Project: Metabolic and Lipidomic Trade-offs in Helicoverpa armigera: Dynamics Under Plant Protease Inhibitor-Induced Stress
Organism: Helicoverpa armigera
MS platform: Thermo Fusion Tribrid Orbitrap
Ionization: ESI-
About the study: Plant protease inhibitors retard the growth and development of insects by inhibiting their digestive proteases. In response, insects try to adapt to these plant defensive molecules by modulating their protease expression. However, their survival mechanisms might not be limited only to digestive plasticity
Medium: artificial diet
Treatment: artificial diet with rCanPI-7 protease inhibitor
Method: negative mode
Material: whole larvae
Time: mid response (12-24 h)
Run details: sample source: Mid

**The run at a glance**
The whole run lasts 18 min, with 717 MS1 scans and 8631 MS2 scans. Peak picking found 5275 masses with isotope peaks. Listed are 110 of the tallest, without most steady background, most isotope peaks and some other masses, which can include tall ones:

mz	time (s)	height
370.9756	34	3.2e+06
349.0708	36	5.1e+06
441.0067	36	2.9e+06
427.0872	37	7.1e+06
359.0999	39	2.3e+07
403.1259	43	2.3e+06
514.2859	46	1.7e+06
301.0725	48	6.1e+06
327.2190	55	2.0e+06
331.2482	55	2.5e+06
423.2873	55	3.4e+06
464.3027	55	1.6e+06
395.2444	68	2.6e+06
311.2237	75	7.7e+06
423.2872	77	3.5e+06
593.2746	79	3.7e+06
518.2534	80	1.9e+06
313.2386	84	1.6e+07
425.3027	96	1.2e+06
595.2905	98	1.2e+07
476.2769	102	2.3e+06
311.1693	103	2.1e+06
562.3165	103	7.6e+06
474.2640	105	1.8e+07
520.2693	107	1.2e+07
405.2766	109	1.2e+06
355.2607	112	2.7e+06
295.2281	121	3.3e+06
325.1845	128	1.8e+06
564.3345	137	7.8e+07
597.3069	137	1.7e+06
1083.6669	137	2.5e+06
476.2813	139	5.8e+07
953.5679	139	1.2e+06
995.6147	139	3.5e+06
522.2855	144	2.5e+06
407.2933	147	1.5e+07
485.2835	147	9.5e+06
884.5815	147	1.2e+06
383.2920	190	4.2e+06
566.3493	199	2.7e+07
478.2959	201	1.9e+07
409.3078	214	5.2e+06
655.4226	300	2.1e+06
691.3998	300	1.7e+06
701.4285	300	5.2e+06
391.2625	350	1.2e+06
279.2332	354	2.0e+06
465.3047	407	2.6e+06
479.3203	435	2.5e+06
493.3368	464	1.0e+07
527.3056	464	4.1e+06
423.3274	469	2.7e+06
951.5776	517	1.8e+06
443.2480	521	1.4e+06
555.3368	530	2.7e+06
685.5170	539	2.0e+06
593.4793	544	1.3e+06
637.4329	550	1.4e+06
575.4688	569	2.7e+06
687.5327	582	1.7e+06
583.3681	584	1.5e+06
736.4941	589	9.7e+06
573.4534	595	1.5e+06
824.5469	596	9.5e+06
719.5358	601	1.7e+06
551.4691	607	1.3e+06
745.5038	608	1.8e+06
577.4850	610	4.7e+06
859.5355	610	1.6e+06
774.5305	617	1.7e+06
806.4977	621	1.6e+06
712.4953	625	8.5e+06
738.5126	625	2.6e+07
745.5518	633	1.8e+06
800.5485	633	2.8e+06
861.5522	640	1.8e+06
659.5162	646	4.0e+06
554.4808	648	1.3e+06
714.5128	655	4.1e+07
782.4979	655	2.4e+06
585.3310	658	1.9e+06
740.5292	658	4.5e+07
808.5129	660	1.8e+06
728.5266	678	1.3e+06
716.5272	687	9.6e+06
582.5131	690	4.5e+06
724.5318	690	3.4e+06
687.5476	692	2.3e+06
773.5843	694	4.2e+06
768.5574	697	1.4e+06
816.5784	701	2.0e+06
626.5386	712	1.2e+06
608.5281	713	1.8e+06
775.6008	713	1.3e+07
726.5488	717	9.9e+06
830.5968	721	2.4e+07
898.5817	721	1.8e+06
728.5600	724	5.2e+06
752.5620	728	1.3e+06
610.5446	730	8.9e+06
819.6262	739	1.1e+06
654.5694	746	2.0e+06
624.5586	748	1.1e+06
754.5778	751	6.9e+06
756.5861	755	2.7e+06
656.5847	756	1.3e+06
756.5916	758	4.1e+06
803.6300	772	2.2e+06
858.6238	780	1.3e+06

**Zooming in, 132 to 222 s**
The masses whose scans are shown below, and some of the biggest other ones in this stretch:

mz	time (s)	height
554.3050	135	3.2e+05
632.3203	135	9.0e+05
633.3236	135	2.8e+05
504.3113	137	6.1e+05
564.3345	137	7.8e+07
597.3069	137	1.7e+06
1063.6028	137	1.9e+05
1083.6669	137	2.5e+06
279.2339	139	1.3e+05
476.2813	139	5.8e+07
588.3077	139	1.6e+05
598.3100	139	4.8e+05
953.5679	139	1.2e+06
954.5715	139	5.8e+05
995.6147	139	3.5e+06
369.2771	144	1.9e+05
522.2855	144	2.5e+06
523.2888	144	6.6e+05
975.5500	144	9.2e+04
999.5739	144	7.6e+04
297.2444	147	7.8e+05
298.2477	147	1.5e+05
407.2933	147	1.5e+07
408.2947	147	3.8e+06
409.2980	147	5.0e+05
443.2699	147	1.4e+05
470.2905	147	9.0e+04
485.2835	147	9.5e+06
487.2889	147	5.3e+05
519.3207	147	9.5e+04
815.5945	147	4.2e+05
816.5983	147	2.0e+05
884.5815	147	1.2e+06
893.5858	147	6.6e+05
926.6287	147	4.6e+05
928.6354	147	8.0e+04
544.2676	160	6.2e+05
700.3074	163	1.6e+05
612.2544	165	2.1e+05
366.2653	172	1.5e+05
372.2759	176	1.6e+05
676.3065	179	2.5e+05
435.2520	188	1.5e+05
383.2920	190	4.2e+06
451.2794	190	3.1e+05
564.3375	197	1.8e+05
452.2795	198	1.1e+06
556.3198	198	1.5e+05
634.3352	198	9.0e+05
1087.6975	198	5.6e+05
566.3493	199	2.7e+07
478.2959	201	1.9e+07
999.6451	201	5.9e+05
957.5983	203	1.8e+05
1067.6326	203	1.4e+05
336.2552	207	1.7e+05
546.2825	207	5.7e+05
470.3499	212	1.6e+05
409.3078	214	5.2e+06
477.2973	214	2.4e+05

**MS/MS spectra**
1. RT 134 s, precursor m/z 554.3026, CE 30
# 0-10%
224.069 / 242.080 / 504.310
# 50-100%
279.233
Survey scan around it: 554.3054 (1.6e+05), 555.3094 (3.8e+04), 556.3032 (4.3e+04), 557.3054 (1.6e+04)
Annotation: Tentatively the lipid LPC 18:2 (C26H50NO7P, [M+Cl]-). Confidence 0.69.
Peak formulas, by exact mass:
  279.233: C18H31O2-

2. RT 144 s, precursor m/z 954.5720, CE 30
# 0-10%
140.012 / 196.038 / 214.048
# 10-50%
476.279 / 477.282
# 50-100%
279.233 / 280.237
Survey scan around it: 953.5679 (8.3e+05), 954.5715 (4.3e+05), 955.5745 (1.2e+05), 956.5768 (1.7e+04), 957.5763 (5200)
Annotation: Tentative composition C46H87N2O14P2-. What was isolated is the M+1 isotope of that ion. Confidence 0.81.

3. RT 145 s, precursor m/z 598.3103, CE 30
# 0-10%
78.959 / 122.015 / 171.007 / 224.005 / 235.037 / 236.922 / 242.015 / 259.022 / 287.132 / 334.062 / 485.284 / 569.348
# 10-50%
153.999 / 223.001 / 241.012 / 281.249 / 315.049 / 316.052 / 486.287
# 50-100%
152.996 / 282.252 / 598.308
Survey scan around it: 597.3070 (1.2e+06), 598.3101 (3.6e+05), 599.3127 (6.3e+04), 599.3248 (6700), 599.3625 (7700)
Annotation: Ion formula C27H50O12P-; adduct and structure open. Confidence 0.93. Likely class: Glycerophospholipids. What was isolated is the M+1 isotope of that ion.

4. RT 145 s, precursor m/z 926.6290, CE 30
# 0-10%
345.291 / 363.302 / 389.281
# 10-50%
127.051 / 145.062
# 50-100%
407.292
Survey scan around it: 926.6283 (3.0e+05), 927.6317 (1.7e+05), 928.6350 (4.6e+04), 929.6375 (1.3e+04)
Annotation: Unknown.

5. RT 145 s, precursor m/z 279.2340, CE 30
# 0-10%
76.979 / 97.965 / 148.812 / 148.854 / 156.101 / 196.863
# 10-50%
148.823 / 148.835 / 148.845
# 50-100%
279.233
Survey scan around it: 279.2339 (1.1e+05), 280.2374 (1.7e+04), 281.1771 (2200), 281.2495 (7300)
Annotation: Elutes with scan 1, whose fragments include this mass, so it may be a piece formed before the scan. From this scan alone: Tentative composition C18H31O2-. A better scan would help confirm this.

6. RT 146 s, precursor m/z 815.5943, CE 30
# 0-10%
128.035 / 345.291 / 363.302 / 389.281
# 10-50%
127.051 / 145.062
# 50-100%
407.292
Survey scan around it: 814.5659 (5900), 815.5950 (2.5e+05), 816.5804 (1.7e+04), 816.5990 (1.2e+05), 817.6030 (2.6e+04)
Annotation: Tentative composition C46H79N4O8-. Confidence 0.66.
Peak formulas, by exact mass:
  407.292: C23H39N2O4-
  389.281: C23H37N2O3-
  345.291: C22H37N2O-
  145.062: C5H9N2O3-
  127.051: C5H7N2O2-

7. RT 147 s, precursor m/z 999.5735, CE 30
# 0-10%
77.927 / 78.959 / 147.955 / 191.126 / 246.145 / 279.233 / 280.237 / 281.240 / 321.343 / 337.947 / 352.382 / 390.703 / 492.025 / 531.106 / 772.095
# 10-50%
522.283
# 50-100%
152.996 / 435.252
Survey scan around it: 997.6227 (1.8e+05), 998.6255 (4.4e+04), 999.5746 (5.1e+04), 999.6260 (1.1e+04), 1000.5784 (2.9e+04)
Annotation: Tentative composition C47H89N2O16P2-. Another ion of the same compound would help confirm this. Confidence 0.80.
Peak formulas, by exact mass:
  337.947: C8H6NO10P2-
  279.233: C18H31O2-
  152.996: C3H6O5P-
  78.959: O3P-

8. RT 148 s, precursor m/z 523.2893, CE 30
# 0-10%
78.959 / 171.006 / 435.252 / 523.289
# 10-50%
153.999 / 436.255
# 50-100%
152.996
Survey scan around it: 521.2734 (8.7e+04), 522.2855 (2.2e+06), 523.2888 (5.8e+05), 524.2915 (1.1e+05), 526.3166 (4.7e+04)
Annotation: Ion formula C24H45NO9P-; adduct and structure open. What was isolated is the M+1 isotope of that ion. Confidence 0.98.

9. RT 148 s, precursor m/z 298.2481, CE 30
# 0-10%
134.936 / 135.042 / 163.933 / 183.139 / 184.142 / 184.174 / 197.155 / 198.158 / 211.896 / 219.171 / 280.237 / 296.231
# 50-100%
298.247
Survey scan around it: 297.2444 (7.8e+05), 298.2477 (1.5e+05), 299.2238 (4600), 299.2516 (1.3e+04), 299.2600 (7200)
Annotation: Tentative composition C18H33O3-. What was isolated is the M+1 isotope of that ion.

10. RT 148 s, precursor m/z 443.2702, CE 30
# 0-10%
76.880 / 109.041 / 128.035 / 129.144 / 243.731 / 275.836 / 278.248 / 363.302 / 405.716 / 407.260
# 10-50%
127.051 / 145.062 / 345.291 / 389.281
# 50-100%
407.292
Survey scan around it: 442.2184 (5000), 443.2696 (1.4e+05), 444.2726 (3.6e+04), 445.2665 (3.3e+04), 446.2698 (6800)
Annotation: Probably FA 18:2 amide of glutamine, C23H40N2O4, as [M+Cl]-. Confidence 0.72.
Peak formulas, by exact mass:
  407.292: C23H39N2O4- (HCl lost)
  389.281: C23H37N2O3-
  363.302: C22H39N2O2- (CHClO2 lost)
  345.291: C22H37N2O- (CH3ClO3 lost)
  145.062: C5H9N2O3-
  127.051: C5H7N2O2-

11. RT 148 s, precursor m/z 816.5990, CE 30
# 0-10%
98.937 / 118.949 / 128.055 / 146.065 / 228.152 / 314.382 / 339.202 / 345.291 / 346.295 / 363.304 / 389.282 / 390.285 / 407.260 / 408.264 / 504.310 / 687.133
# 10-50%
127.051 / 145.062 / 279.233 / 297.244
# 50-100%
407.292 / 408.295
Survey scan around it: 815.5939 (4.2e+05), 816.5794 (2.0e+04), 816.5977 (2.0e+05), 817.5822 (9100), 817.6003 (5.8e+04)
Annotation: Unassigned.

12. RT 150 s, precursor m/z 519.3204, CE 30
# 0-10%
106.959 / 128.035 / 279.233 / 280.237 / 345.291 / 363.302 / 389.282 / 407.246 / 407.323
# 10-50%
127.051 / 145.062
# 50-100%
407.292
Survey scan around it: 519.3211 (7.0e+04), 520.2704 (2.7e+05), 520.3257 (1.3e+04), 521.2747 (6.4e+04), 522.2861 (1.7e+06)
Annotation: Ranked ion formulas (unconfirmed): C27H43N4O6-, score 0.25.

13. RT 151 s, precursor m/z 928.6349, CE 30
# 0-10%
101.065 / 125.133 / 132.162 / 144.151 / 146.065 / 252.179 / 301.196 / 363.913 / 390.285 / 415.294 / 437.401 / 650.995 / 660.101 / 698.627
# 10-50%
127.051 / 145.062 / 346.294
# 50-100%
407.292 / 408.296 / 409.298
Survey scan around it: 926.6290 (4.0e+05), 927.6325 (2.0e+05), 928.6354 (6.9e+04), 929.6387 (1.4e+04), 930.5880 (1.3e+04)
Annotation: Unassigned.

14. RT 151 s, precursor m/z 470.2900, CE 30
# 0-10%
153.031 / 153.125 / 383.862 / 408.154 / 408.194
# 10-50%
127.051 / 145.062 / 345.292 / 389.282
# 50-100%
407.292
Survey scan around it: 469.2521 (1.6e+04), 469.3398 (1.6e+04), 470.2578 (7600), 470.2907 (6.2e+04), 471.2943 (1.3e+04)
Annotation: Comes out with scan 10, and the two masses fit one molecule, C23H40N2O4, as [M+Cl]- there and [M+NO3]- here. Going by this scan only: Not annotated.

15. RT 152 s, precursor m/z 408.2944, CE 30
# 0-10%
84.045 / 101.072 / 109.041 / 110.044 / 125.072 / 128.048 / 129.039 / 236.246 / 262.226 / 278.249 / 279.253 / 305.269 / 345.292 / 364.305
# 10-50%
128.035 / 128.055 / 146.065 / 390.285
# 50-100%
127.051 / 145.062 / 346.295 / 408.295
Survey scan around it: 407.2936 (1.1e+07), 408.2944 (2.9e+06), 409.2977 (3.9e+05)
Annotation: Probably FA 18:2 amide of glutamine, C23H40N2O4, as [M-H]-. What was isolated is the M+1 isotope of that ion. Confidence 0.79.

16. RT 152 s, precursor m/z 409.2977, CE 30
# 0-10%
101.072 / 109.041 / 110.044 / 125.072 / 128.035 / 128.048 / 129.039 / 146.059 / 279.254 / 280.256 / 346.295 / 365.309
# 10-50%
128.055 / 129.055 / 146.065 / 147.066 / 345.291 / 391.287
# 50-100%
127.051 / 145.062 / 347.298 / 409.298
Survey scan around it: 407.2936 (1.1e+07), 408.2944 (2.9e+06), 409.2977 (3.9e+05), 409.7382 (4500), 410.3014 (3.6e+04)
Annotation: Precursor loses H2O to 391.287.

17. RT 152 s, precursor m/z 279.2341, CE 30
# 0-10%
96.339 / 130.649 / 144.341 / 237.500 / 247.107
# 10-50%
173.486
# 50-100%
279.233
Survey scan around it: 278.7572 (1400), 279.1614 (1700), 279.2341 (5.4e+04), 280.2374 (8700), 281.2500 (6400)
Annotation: This mass peaks at the same time as that of scan 1, whose fragments include this mass, so it may be a piece broken off in the ion source. Without that clue: Tentative composition C18H31O2-. A better scan would help confirm this.

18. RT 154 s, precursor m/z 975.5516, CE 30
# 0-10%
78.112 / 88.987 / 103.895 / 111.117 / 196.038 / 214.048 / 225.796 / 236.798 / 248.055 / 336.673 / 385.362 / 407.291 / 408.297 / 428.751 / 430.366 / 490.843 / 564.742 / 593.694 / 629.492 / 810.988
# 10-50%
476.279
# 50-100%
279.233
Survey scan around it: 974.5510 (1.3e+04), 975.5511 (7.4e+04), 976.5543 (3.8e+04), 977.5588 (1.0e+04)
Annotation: Appears at about the same time as scan 7, and the two masses fit one molecule, C46H88N2O14P2, as [M+HCOO]- there and [M+Na-2H]- here. That would make the ion C46H86N2NaO14P2-.
Peak formulas, by exact mass:
  279.233: C18H31O2-

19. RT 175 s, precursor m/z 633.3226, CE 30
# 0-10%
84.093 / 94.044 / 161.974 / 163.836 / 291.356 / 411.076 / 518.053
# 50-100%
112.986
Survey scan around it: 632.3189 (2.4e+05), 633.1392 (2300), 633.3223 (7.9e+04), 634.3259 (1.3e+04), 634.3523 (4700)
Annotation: Ranked ion formulas (unconfirmed): C25H53N4O10S2-, score 0.16.

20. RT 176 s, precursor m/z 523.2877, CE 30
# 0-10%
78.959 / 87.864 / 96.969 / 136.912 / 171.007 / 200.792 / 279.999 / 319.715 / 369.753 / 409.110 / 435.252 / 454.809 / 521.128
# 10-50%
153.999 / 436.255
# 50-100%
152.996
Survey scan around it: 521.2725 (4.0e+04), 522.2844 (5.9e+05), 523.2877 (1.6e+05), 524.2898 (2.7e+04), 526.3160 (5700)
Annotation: Ion formula C24H45NO9P-; adduct and structure open. Confidence 0.98. Likely class: Glycerophospholipids. What was isolated is the M+1 isotope of that ion.

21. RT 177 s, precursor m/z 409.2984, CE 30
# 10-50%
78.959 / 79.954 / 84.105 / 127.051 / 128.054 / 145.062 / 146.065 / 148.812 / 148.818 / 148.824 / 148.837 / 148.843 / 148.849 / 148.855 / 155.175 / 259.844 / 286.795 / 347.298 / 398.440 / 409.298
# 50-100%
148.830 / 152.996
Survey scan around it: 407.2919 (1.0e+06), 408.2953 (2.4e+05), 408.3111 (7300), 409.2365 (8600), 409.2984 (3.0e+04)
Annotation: Tentative composition C23H39N2O4-. What was isolated is the M+2 isotope of that ion.

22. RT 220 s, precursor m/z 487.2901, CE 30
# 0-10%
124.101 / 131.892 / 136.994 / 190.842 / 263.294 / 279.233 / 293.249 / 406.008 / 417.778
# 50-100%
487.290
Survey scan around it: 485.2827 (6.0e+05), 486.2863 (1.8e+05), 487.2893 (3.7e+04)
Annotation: Tentative composition C25H43O9-. A better scan would help confirm this.

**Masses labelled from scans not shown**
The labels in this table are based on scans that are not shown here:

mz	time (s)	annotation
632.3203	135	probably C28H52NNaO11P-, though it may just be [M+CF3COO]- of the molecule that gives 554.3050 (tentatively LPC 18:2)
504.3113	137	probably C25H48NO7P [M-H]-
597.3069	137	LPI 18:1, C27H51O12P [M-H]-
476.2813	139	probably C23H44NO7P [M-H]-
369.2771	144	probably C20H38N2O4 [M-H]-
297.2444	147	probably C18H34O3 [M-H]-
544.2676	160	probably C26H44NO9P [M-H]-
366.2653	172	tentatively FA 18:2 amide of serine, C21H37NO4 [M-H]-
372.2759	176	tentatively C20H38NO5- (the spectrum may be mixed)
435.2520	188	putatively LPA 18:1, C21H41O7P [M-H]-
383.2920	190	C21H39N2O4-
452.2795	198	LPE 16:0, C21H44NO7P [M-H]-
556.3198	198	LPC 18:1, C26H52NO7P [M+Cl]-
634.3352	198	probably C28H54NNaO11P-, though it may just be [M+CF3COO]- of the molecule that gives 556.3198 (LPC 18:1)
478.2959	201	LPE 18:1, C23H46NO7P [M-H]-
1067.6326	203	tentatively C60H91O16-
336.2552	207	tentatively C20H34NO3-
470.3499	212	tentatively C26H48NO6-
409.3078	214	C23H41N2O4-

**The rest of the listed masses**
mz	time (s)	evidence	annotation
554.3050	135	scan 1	tentatively LPC 18:2, C26H50NO7P [M+Cl]-
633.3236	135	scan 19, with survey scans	probably an isotope peak of 632.3203
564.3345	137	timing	probably [M+HCOO]- of the molecule that gives 554.3050 (tentatively LPC 18:2)
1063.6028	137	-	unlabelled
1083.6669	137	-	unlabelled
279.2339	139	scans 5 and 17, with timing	C18H31O2-, probably an in-source fragment of the molecule that gives 554.3050 (tentatively LPC 18:2)
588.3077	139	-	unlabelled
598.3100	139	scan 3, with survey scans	probably an isotope peak of 597.3069
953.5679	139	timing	probably [2M-H]- of the molecule that gives 476.2813 (C23H44NO7P)
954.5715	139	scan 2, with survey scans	probably an isotope peak of 953.5679
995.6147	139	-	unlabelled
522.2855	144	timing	probably [M+HCOO]- of the molecule that gives 476.2813 (C23H44NO7P)
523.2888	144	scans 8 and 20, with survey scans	probably an isotope peak of 522.2855
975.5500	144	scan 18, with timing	probably [2M+Na-2H]- of the molecule that gives 476.2813 (C23H44NO7P)
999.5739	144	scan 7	tentatively C47H89N2O16P2-
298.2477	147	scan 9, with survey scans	probably an isotope peak of 297.2444
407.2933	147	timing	probably [M-H]- of the molecule that gives 443.2699 (likely FA 18:2 amide of glutamine)
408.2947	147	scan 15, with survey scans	probably an isotope peak of 407.2933
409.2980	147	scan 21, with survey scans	probably an isotope peak of 407.2933
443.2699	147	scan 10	likely FA 18:2 amide of glutamine, C23H40N2O4 [M+Cl]-
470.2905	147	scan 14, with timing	probably [M+NO3]- of the molecule that gives 443.2699 (likely FA 18:2 amide of glutamine)
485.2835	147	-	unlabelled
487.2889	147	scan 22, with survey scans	probably an isotope peak of 485.2835, and not the ion that its scan alone suggests
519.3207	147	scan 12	unlabelled
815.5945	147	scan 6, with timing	probably [2M-H]- of the molecule that gives 443.2699 (likely FA 18:2 amide of glutamine)
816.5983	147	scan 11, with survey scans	probably an isotope peak of 815.5945
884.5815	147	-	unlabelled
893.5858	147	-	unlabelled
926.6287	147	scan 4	unlabelled
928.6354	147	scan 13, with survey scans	probably an isotope peak of 926.6287
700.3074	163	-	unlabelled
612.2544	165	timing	probably [M-H+HCOONa]- of the molecule that gives 544.2676 (C26H44NO9P)
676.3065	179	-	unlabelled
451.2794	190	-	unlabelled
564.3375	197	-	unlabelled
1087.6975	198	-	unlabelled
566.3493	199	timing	probably [M+HCOO]- of the molecule that gives 556.3198 (LPC 18:1)
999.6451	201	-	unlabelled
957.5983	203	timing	probably [2M-H]- of the molecule that gives 478.2959 (LPE 18:1)
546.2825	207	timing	probably [M-H+HCOONa]- of the molecule that gives 478.2959 (LPE 18:1)
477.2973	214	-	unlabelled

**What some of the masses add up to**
- At 135 s, 3 masses probably come from one molecule, tentatively LPC 18:2 (C26H50NO7P): 554.3050 [M+Cl]-, 564.3345 [M+HCOO]- and 279.2339 fragment.
- At 139 s, 4 masses probably come from one molecule, C23H44NO7P: 476.2813 [M-H]-, 522.2855 [M+HCOO]-, 953.5679 [2M-H]- and 975.5500 [2M+Na-2H]-.
- At 147 s, 4 masses probably come from one molecule, likely FA 18:2 amide of glutamine (C23H40N2O4): 443.2699 [M+Cl]-, 407.2933 [M-H]-, 470.2905 [M+NO3]- and 815.5945 [2M-H]-.
- At 160 s, 2 masses probably come from one molecule, C26H44NO9P: 544.2676 [M-H]- and 612.2544 [M-H+HCOONa]-.
- At 198 s, 2 masses probably come from one molecule, LPC 18:1 (C26H52NO7P): 556.3198 [M+Cl]- and 566.3493 [M+HCOO]-.
- At 201 s, 3 masses probably come from one molecule, LPE 18:1 (C23H46NO7P): 478.2959 [M-H]-, 546.2825 [M-H+HCOONa]- and 957.5983 [2M-H]-.